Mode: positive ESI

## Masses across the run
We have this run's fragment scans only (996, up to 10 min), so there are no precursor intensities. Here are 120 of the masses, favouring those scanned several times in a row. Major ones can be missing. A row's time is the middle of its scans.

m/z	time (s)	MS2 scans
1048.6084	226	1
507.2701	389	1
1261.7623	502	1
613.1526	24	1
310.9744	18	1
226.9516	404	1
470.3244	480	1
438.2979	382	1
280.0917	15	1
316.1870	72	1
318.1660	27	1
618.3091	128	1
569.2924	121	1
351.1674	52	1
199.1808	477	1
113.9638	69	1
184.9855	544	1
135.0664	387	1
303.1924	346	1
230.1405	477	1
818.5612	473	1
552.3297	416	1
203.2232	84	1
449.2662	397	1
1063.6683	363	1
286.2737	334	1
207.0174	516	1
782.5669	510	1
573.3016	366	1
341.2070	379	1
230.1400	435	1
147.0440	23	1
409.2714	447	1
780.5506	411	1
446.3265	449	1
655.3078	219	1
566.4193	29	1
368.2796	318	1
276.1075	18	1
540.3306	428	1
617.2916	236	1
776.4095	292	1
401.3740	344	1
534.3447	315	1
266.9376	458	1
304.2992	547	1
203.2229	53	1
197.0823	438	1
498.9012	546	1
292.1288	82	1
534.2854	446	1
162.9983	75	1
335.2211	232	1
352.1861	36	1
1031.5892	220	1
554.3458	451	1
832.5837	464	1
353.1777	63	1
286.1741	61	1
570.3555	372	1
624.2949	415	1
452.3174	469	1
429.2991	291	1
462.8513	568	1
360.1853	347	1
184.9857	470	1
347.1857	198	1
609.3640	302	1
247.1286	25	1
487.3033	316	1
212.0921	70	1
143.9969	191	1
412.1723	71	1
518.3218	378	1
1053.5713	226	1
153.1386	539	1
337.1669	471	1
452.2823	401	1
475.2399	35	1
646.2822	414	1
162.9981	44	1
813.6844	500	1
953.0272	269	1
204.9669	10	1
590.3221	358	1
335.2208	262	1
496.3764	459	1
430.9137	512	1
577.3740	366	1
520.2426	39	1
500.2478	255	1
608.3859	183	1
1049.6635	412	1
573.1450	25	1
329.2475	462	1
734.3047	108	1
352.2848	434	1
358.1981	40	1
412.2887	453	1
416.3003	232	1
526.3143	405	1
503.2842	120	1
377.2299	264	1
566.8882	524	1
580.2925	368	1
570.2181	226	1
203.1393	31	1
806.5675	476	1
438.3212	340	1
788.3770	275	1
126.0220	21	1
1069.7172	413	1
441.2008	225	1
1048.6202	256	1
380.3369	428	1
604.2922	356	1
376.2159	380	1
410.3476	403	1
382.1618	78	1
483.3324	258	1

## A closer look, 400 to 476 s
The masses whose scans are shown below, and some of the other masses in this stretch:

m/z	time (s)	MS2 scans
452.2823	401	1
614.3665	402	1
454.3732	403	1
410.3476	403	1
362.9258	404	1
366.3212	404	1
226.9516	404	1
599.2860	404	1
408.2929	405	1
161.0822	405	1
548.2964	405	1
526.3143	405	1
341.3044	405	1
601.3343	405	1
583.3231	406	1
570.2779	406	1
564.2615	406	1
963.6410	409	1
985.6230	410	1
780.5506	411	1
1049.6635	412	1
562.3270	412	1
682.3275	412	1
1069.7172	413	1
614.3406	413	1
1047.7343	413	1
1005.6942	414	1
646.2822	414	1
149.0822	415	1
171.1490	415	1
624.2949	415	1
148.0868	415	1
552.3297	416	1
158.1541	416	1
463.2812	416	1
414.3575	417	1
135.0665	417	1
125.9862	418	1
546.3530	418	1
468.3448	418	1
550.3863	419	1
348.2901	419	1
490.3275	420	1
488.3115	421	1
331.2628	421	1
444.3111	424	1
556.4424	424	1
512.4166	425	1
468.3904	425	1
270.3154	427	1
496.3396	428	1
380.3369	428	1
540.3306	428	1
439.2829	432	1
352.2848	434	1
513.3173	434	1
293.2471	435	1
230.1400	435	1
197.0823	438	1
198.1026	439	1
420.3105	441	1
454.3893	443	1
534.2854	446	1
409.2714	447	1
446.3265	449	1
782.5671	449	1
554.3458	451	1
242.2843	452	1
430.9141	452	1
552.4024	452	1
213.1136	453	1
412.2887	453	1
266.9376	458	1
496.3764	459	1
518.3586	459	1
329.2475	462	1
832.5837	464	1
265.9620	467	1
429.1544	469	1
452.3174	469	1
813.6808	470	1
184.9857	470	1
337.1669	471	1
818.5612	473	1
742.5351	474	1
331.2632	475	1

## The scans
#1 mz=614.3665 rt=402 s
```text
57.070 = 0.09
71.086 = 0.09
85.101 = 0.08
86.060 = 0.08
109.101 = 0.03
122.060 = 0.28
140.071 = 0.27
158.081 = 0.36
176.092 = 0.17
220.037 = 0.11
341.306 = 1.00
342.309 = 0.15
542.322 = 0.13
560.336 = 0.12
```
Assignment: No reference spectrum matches. Formula candidates: C33H53NNaO8+ 0.19. Losses from the precursor: 3 H2O to 560.336. Low-mass fragments fit 158.081 C7H12NO3+, 140.071 C7H10NO2+, 122.060 C7H8NO+, 86.060 C4H8NO+, 85.101 C6H13+, 71.086 C5H11+, 57.070 C4H9+.

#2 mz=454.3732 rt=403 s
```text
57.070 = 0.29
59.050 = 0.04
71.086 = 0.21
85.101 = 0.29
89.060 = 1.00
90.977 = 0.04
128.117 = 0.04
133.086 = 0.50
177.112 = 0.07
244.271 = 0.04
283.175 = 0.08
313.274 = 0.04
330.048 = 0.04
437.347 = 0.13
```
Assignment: [M+NH4]+ of C23H48O7; a weak lead is CCCCCCCCCCCOCCOCCOCCOCCOCCOCCO or something close to it. (p = 0.67). Likely class: Organooxygen compounds.
Peaks:
- 57.070 C4H9+
- 71.086 C5H11+
- 85.101 C6H13+
- 89.060 C4H9O2+
- 133.086 C6H13O3+
- 177.112 C8H17O4+
- 283.175 C12H27O7+
- 437.347 C23H49O7+

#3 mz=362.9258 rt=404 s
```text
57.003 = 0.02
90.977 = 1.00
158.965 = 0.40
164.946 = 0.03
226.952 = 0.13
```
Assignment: Likely salt cluster ion. (p = 0.94)

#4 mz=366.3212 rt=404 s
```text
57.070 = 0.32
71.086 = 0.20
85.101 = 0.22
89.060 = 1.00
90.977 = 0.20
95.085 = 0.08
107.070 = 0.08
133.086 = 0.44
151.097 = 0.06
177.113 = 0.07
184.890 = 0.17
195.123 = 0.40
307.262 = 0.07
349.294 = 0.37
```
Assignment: [M+NH4]+ of C19H40O5; a weak lead is 2-[2-[2-(2-undecoxyethoxy)ethoxy]ethoxy]ethanol, CCCCCCCCCCCOCCOCCOCCOCCO or something close to it. (p = 0.52). Likely class: Organooxygen compounds.
Peaks:
- 57.070 C4H9+
- 71.086 C5H11+
- 85.101 C6H13+
- 95.085 C7H11+
- 107.070 C4H11O3+
- 151.097 C6H15O4+
- 195.123 C8H19O5+
- 349.294 C19H41O5+
Possible structures for C19H40O5 [M+NH4]+ (probability):
- 0.45 2-[2-[2-(2-undecoxyethoxy)ethoxy]ethoxy]ethanol, CCCCCCCCCCCOCCOCCOCCOCCO
- 0.04 2-[2-[2-[2-(9-methyldecoxy)ethoxy]ethoxy]ethoxy]ethanol, CC(C)CCCCCCCCOCCOCCOCCOCCO
- 0.51 none of these

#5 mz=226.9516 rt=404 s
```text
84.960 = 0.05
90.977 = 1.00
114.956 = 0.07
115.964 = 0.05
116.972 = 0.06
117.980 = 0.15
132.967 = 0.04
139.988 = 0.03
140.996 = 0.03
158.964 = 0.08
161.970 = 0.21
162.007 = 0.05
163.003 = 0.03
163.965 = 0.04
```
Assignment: Likely salt cluster ion. (p = 0.80)

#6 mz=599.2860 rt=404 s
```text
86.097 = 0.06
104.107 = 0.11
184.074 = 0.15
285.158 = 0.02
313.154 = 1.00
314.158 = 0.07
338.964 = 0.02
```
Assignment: Tentative composition C34H39N4O6+. A better scan would help confirm this. (p = 0.79).
Peaks:
- 86.097 C5H12N+
- 104.107 C5H14NO+
- 313.154 C18H21N2O3+

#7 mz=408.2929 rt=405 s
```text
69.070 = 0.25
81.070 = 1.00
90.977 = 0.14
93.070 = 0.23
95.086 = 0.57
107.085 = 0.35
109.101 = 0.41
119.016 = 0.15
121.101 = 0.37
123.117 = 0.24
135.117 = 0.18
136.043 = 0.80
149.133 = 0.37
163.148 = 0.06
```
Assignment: Ion C24H42NO2S+, likely [M+H]+ of C24H41NO2S; structure open. (p = 0.98). Likely class: Prenol lipids.
Peaks:
- 69.070 C5H9+
- 81.070 C6H9+
- 93.070 C7H9+
- 95.086 C7H11+
- 107.085 C8H11+
- 109.101 C8H13+
- 119.016 C4H7O2S+
- 121.101 C9H13+
- 123.117 C9H15+
- 135.117 C10H15+
- 136.043 C4H10NO2S+
- 149.133 C11H17+
- 163.148 C12H19+
Possible structures for C24H41NO2S [M+H]+ (probability):
- 0.37 COC(=O)C(N)CSCC=C(C)CCC=C(C)CCC=C(C)CCC=C(C)C
- 0.04 COC(=O)C(CS)NCC=C(C)CCC=C(C)CCC=C(C)CCC=C(C)C
- 0.03 COC(=O)C(N)CSC(C=C(C)CCC=C(C)C)CC=C(C)CCC=C(C)C
- 0.56 none of these

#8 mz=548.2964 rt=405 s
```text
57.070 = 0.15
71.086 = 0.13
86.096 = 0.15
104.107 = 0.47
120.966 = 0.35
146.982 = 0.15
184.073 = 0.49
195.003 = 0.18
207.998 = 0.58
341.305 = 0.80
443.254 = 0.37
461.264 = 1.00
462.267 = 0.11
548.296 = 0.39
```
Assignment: The ion is C24H48NNaO9P+. (p = 0.93). Likely class: Glycerophospholipids.
Peaks:
- 57.070 C4H9+
- 71.086 C5H11+
- 86.096 C5H12N+
- 104.107 C5H14NO+
- 146.982 C2H5NaO4P+
- 195.003 C3H9NaO6P+
- 207.998 C3H8NNaO6P+
- 341.305 C21H41O3+
- 443.254 C21H41NaO6P+
- 461.264 C21H43NaO7P+
- 548.296 C24H48NNaO9P+ (precursor)

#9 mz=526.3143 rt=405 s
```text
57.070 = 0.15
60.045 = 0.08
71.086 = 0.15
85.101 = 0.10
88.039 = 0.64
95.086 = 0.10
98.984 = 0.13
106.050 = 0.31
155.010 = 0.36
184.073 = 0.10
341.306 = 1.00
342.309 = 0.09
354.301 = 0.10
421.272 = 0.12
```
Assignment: A weak lead: LPS 18:0, C24H48NO9P, [M+H]+. (p = 0.70).
Peaks:
- 57.070 C4H9+
- 60.045 C2H6NO+
- 71.086 C5H11+
- 85.101 C6H13+
- 88.039 C3H6NO2+
- 95.086 C7H11+
- 98.984 H4O4P+
- 106.050 C3H8NO3+
- 155.010 C3H8O5P+
- 184.073 C5H15NO4P+
- 341.306 C21H41O3+
- 354.301 C21H40NO3+
- 421.272 C21H42O6P+

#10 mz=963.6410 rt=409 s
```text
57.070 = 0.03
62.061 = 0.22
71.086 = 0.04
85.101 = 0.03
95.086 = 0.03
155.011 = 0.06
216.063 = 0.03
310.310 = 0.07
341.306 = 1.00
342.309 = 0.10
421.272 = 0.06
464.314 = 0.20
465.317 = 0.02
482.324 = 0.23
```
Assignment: The ion is C46H97N2O14P2+. (p = 0.96). Likely class: Glycerophospholipids.
Peaks:
- 62.061 C2H8NO+
- 155.011 C3H8O5P+
- 310.310 C20H40NO+
- 341.306 C21H41O3+
- 464.314 C23H47NO6P+
- 482.324 C23H49NO7P+

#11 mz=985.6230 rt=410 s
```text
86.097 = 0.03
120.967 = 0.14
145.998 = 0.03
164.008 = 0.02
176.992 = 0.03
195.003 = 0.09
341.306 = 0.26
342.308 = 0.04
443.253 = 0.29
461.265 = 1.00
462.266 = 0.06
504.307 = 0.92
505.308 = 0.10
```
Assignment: The ion is C46H96N2NaO14P2+. (p = 0.97)

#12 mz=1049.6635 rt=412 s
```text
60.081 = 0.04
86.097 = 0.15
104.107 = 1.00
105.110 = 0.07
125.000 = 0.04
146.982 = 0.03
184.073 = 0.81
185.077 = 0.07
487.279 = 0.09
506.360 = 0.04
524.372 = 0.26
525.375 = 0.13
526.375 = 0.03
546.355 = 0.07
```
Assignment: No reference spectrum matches. Formula: undetermined. Low-mass fragments fit 104.107 C5H14NO+, 86.097 C5H12N+. Commonly read as 104.107 (choline), though other structures fit.

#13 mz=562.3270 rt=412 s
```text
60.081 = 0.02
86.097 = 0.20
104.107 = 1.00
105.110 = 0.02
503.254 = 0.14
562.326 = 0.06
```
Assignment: A weak lead: LPC 18:0, C26H54NO7P, [M+K]+. (p = 0.56).
Peaks:
- 86.097 C5H12N+
- 104.107 C5H14NO+
- 503.254 C23H45KO7P+
- 562.326 C26H54KNO7P+ (precursor)

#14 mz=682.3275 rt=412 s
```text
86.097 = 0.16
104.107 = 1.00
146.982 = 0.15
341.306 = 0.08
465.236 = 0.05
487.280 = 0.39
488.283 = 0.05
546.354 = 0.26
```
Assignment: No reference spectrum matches. Formula: undetermined. Low-mass fragments fit 104.107 C5H14NO+, 86.097 C5H12N+. Commonly read as 104.107 (choline), though other structures fit.

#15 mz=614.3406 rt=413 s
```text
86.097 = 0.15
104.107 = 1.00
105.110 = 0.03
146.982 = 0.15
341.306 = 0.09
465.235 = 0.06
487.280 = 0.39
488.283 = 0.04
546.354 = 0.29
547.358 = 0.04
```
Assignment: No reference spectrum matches. Formula: undetermined. Low-mass fragments fit 104.107 C5H14NO+, 86.097 C5H12N+. Commonly read as 104.107 (choline), though other structures fit.

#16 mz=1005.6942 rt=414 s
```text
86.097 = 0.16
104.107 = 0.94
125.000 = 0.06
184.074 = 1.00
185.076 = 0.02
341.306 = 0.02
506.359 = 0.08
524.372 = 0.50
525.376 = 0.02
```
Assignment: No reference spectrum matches. Formula: undetermined. Low-mass fragments fit 104.107 C5H14NO+, 86.097 C5H12N+. Commonly read as 104.107 (choline), though other structures fit.

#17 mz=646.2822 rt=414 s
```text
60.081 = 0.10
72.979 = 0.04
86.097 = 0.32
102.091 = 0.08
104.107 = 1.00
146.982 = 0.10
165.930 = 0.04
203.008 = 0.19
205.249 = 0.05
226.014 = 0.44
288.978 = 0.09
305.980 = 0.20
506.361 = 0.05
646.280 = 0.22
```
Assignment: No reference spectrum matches. Formula: undetermined. Low-mass fragments fit 104.107 C5H14NO+, 102.091 C5H12NO+, 86.097 C5H12N+, 60.081 C3H10N+. Commonly read as 104.107 (choline), 86.097 (leucine or isoleucine immonium), though other structures fit.

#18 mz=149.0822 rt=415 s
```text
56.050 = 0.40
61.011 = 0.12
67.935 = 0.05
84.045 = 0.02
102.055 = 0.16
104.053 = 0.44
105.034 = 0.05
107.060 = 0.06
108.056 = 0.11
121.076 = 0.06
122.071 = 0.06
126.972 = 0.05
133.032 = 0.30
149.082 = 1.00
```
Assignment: Ion C7H9N4+, likely [M+H]+ of C7H8N4; structure open.

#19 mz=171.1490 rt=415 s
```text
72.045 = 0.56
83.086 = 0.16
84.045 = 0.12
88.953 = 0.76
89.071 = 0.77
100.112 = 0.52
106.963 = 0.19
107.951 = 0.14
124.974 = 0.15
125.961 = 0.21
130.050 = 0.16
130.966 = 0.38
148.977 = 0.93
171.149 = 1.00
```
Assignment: Ion C9H19N2O+, likely [M+H]+ of C9H18N2O; structure open.

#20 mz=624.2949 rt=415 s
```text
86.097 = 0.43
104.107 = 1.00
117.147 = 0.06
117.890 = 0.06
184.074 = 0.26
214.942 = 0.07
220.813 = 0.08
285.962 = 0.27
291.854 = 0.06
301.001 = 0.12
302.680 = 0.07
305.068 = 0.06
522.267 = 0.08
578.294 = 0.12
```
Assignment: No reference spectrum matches. Formula: undetermined. Low-mass fragments fit 104.107 C5H14NO+, 86.097 C5H12N+. Commonly read as 104.107 (choline), though other structures fit.

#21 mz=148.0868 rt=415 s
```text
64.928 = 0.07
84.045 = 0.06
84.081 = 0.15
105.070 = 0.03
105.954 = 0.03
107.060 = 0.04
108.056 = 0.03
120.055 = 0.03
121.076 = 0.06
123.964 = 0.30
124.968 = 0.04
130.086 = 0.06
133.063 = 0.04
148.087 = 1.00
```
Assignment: Tentative composition C8H10N3+.

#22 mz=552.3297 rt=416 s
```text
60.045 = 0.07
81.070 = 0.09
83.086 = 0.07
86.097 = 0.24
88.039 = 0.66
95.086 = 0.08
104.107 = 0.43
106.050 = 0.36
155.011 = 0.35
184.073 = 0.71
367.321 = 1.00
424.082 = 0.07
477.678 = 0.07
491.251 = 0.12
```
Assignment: A weak lead: LPS 20:1, C26H50NO9P, [M+H]+. (p = 0.59).
Peaks:
- 60.045 C2H6NO+
- 81.070 C6H9+
- 83.086 C6H11+
- 86.097 C5H12N+
- 88.039 C3H6NO2+
- 95.086 C7H11+
- 104.107 C5H14NO+
- 106.050 C3H8NO3+
- 155.011 C3H8O5P+
- 184.073 C5H15NO4P+
- 367.321 C23H43O3+

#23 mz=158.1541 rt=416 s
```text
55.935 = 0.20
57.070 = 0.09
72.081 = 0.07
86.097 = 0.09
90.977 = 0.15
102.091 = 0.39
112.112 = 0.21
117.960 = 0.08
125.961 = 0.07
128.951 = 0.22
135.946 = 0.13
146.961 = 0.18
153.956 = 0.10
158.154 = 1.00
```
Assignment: Ion C9H20NO+, likely [M+H]+ of C9H19NO; structure open.

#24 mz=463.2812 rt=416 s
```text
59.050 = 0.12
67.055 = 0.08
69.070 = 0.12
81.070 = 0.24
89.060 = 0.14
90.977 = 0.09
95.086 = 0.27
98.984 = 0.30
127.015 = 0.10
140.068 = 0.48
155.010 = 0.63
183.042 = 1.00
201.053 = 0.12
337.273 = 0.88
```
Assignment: Ion C23H44O7P+, likely [M+H]+ of C23H43O7P; structure open. (p = 0.91). Likely class: Glycerophospholipids.
Peaks:
- 59.050 C3H7O+
- 67.055 C5H7+
- 69.070 C5H9+
- 81.070 C6H9+
- 89.060 C4H9O2+
- 95.086 C7H11+
- 98.984 H4O4P+
- 127.015 C2H8O4P+
- 155.010 C3H8O5P+
- 183.042 C5H12O5P+
- 201.053 C5H14O6P+
- 337.273 C21H37O3+
Possible structures for C23H43O7P [M+H]+ (probability):
- 0.50 CCCCCC=CCC=CCCCCCCCC(=O)OCC(O)COP(=O)(O)OCC
- 0.03 CCCCCC=CCC=CCCCCCCCC(=O)OC(CO)COP(=O)(O)OCC (in silico)
- 0.47 none of these

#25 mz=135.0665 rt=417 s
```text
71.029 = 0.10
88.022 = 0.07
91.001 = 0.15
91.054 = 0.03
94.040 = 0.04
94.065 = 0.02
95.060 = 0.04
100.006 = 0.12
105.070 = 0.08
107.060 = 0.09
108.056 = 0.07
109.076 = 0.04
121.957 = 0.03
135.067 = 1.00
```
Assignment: Tentative composition C6H7N4+.

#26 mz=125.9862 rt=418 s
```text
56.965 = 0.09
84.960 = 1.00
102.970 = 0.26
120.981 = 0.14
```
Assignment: Probably not a sample metabolite as such: calcium adduct ion, CaC3H4NO2+. (p = 0.65)

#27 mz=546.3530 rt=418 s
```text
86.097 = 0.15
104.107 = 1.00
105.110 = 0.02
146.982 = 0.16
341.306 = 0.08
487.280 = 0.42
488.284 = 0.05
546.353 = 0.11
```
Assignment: Ion C26H54NNaO7P+, likely [M+Na]+ of C26H54NO7P; structure open. (p = 0.99). Likely class: Glycerophospholipids.
Peaks:
- 86.097 C5H12N+
- 104.107 C5H14NO+
- 146.982 C2H5NaO4P+
- 341.306 C21H41O3+
- 487.280 C23H45NaO7P+
- 546.353 C26H54NNaO7P+ (precursor)

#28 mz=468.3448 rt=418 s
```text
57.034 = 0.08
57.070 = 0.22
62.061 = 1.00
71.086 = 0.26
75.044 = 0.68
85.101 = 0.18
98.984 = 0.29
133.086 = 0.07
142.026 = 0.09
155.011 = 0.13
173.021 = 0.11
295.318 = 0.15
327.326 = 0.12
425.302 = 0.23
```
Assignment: Likely the lipid LPE O-18:0 (C23H50NO6P, [M+H]+). (p = 0.71).
Peaks:
- 57.034 C3H5O+
- 57.070 C4H9+
- 62.061 C2H8NO+
- 71.086 C5H11+
- 75.044 C3H7O2+
- 85.101 C6H13+
- 98.984 H4O4P+
- 142.026 C2H9NO4P+
- 155.011 C3H8O5P+
- 173.021 C3H10O6P+
- 327.326 C21H43O2+
- 425.302 C21H46O6P+

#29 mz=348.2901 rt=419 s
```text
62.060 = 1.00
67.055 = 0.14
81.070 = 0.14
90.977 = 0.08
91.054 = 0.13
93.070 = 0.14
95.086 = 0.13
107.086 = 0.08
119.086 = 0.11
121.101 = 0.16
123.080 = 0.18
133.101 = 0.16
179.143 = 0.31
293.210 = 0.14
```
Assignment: N-acylethanolamine; NAE 20:4; C22H37NO2; [M+H]+. The chain is known only by its carbons and double bonds.
Peaks:
- 62.060 C2H8NO+
- 67.055 C5H7+
- 81.070 C6H9+
- 91.054 C7H7+
- 93.070 C7H9+
- 95.086 C7H11+
- 107.086 C8H11+
- 119.086 C9H11+
- 121.101 C9H13+
- 123.080 C8H11O+
- 133.101 C10H13+
- 179.143 C12H19O+

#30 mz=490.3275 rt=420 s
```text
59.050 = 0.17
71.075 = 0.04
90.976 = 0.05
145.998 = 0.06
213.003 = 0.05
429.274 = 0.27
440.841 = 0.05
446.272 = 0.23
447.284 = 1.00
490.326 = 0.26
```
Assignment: Appears at about the same time as scan 28, and together they fit one molecule, C23H50NO6P, as [M+H]+ there and [M+Na]+ here. Likely the lipid LPE O-18:0 (C23H50NO6P, [M+Na]+). A better scan would help confirm this. (p = 0.76).
Peaks:
- 59.050 C3H7O+
- 145.998 C2H6NNaO3P+
- 429.274 C21H43NaO5P+
- 447.284 C21H45NaO6P+
- 490.326 C23H50NNaO6P+ (precursor)

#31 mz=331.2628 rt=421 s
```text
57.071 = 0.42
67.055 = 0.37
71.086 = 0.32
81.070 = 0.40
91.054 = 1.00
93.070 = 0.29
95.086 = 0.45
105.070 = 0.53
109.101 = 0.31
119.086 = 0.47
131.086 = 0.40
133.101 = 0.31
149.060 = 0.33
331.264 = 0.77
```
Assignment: Elutes with scan 29, and the two masses fit one molecule, C22H37NO2, as [M+H]+ there and [M+H-NH3]+ here. The ion is then C22H35O2+.
Peaks:
- 57.071 C4H9+
- 67.055 C5H7+
- 71.086 C5H11+
- 81.070 C6H9+
- 91.054 C7H7+
- 93.070 C7H9+
- 95.086 C7H11+
- 105.070 C8H9+
- 109.101 C8H13+
- 119.086 C9H11+
- 131.086 C10H11+
- 133.101 C10H13+
- 149.060 C9H9O2+
- 331.264 C22H35O2+ (precursor)

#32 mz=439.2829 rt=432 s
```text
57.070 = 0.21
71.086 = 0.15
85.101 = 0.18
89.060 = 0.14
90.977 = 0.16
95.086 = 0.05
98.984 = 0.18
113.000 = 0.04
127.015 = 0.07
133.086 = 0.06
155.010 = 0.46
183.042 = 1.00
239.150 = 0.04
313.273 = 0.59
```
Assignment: Ion C21H44O7P+, likely [M+H]+ of C21H43O7P; structure open. (p = 0.90). Likely class: Glycerophospholipids.
Peaks:
- 57.070 C4H9+
- 71.086 C5H11+
- 85.101 C6H13+
- 89.060 C4H9O2+
- 95.086 C7H11+
- 98.984 H4O4P+
- 113.000 CH6O4P+
- 127.015 C2H8O4P+
- 133.086 C6H13O3+
- 155.010 C3H8O5P+
- 183.042 C5H12O5P+
- 313.273 C19H37O3+
Possible structures for C21H43O7P [M+H]+ (probability):
- 0.44 CCCCCCCCCCCCCCCC(=O)OCC(O)COP(=O)(O)OCC
- 0.16 CCCCCCCCCCCCCCCC(=O)OCC(O)COP(=O)(OC)OC
- 0.40 none of these

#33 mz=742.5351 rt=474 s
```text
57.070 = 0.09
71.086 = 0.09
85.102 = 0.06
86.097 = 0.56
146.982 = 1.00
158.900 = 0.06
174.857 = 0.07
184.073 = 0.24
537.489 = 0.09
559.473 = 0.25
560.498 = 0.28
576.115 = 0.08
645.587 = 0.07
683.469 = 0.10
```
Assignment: Ion C39H78NNaO8P+, likely [M+Na]+ of C39H78NO8P; structure open. (p = 0.87). Likely class: Glycerophospholipids.
Peaks:
- 57.070 C4H9+
- 71.086 C5H11+
- 85.102 C6H13+
- 86.097 C5H12N+
- 146.982 C2H5NaO4P+
- 537.489 C34H65O4+
- 559.473 C36H63O4+

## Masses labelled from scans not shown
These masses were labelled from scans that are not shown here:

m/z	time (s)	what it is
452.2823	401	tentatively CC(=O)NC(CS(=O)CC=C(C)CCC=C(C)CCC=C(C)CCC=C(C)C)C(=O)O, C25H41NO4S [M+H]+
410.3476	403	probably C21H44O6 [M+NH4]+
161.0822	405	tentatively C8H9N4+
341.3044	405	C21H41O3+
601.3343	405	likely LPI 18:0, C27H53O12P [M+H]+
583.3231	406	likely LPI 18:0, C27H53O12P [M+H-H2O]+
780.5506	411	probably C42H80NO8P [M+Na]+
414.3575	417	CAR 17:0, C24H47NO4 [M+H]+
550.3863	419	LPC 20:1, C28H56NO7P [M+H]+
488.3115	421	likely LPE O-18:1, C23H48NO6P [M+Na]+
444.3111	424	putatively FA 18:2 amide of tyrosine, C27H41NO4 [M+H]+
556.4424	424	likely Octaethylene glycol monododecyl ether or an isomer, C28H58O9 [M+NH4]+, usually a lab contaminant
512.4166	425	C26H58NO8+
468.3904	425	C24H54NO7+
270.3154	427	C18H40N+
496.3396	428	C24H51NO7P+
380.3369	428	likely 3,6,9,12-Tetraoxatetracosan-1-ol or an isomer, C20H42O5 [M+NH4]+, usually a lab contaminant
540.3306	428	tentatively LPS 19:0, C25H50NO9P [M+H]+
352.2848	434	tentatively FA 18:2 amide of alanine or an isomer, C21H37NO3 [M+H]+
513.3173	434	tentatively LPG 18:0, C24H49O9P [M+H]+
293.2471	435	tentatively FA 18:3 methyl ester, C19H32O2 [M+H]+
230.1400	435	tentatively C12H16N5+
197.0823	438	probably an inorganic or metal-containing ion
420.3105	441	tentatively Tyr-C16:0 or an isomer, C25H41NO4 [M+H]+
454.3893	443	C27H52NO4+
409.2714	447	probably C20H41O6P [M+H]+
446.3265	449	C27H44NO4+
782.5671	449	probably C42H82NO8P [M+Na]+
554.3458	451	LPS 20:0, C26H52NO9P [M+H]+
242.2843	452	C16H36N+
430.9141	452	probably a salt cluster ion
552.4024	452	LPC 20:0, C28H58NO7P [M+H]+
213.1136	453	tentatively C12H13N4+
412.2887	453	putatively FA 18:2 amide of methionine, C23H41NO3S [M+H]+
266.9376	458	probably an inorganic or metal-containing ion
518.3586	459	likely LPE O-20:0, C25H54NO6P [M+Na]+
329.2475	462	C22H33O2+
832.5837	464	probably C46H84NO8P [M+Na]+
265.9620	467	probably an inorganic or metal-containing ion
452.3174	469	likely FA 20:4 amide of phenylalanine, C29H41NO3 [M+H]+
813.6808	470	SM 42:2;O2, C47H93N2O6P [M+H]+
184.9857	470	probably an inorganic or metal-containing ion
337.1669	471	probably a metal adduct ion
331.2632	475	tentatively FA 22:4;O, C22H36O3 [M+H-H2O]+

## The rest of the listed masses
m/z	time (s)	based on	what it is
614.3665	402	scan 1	unknown
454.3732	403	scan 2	tentatively CCCCCCCCCCCOCCOCCOCCOCCOCCOCCO or an isomer, C23H48O7 [M+NH4]+, usually a lab contaminant
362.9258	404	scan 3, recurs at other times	probably a salt cluster ion (perhaps background, or a peak's tail)
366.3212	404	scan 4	tentatively 2-[2-[2-(2-undecoxyethoxy)ethoxy]ethoxy]ethanol or an isomer, C19H40O5 [M+NH4]+, usually a lab contaminant
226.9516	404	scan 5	probably a salt cluster ion
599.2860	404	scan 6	tentatively C34H39N4O6+
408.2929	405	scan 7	probably C24H41NO2S [M+H]+
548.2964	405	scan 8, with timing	probably [M+Na]+ of the molecule that gives 526.3143 (tentatively LPS 18:0)
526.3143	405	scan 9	tentatively LPS 18:0, C24H48NO9P [M+H]+
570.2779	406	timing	probably [M+2Na-H]+ of the molecule that gives 526.3143 (tentatively LPS 18:0)
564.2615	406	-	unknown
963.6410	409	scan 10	C46H97N2O14P2+
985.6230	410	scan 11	C46H96N2NaO14P2+
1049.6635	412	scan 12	unknown
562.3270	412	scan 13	tentatively LPC 18:0, C26H54NO7P [M+K]+
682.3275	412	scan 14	unknown
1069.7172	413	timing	probably [2M+Na]+ of the molecule that gives 562.3270 (tentatively LPC 18:0)
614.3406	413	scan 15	unknown
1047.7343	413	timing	probably [2M+H]+ of the molecule that gives 562.3270 (tentatively LPC 18:0)
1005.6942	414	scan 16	unknown
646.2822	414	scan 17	unknown
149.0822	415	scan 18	probably C7H8N4 [M+H]+
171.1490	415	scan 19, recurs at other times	probably C9H18N2O [M+H]+ (perhaps background, or a peak's tail)
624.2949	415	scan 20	unknown
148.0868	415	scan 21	tentatively C8H10N3+
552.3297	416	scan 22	tentatively LPS 20:1, C26H50NO9P [M+H]+
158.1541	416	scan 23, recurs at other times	probably C9H19NO [M+H]+ (perhaps background, or a peak's tail)
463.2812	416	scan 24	probably C23H43O7P [M+H]+
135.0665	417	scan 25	tentatively C6H7N4+
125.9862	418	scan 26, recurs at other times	probably a calcium adduct ion (perhaps background, or a peak's tail)
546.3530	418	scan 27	probably C26H54NO7P [M+Na]+
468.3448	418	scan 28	likely LPE O-18:0, C23H50NO6P [M+H]+
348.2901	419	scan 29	NAE 20:4, C22H37NO2 [M+H]+
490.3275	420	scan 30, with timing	probably [M+Na]+ of the molecule that gives 468.3448 (likely LPE O-18:0)
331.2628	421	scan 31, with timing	probably [M+H-NH3]+ of the molecule that gives 348.2901 (NAE 20:4)
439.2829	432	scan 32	probably C21H43O7P [M+H]+
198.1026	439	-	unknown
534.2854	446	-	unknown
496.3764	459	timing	probably [M+H]+ of the molecule that gives 518.3586 (likely LPE O-20:0)
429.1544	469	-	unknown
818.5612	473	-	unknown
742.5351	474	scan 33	probably C39H78NO8P [M+Na]+

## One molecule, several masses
- At 405 s, 3 masses probably come from one molecule, tentatively LPS 18:0 (C24H48NO9P): 526.3143 [M+H]+, 548.2964 [M+Na]+ and 570.2779 [M+2Na-H]+.
- At 412 s, 3 masses probably come from one molecule, tentatively LPC 18:0 (C26H54NO7P): 562.3270 [M+K]+, 1047.7343 [2M+H]+ and 1069.7172 [2M+Na]+.
- At 418 s, 2 masses probably come from one molecule, likely LPE O-18:0 (C23H50NO6P): 468.3448 [M+H]+ and 490.3275 [M+Na]+.
- At 419 s, 2 masses probably come from one molecule, NAE 20:4 (C22H37NO2): 348.2901 [M+H]+ and 331.2628 [M+H-NH3]+.
- At 459 s, 2 masses probably come from one molecule, likely LPE O-20:0 (C25H54NO6P): 518.3586 [M+Na]+ and 496.3764 [M+H]+.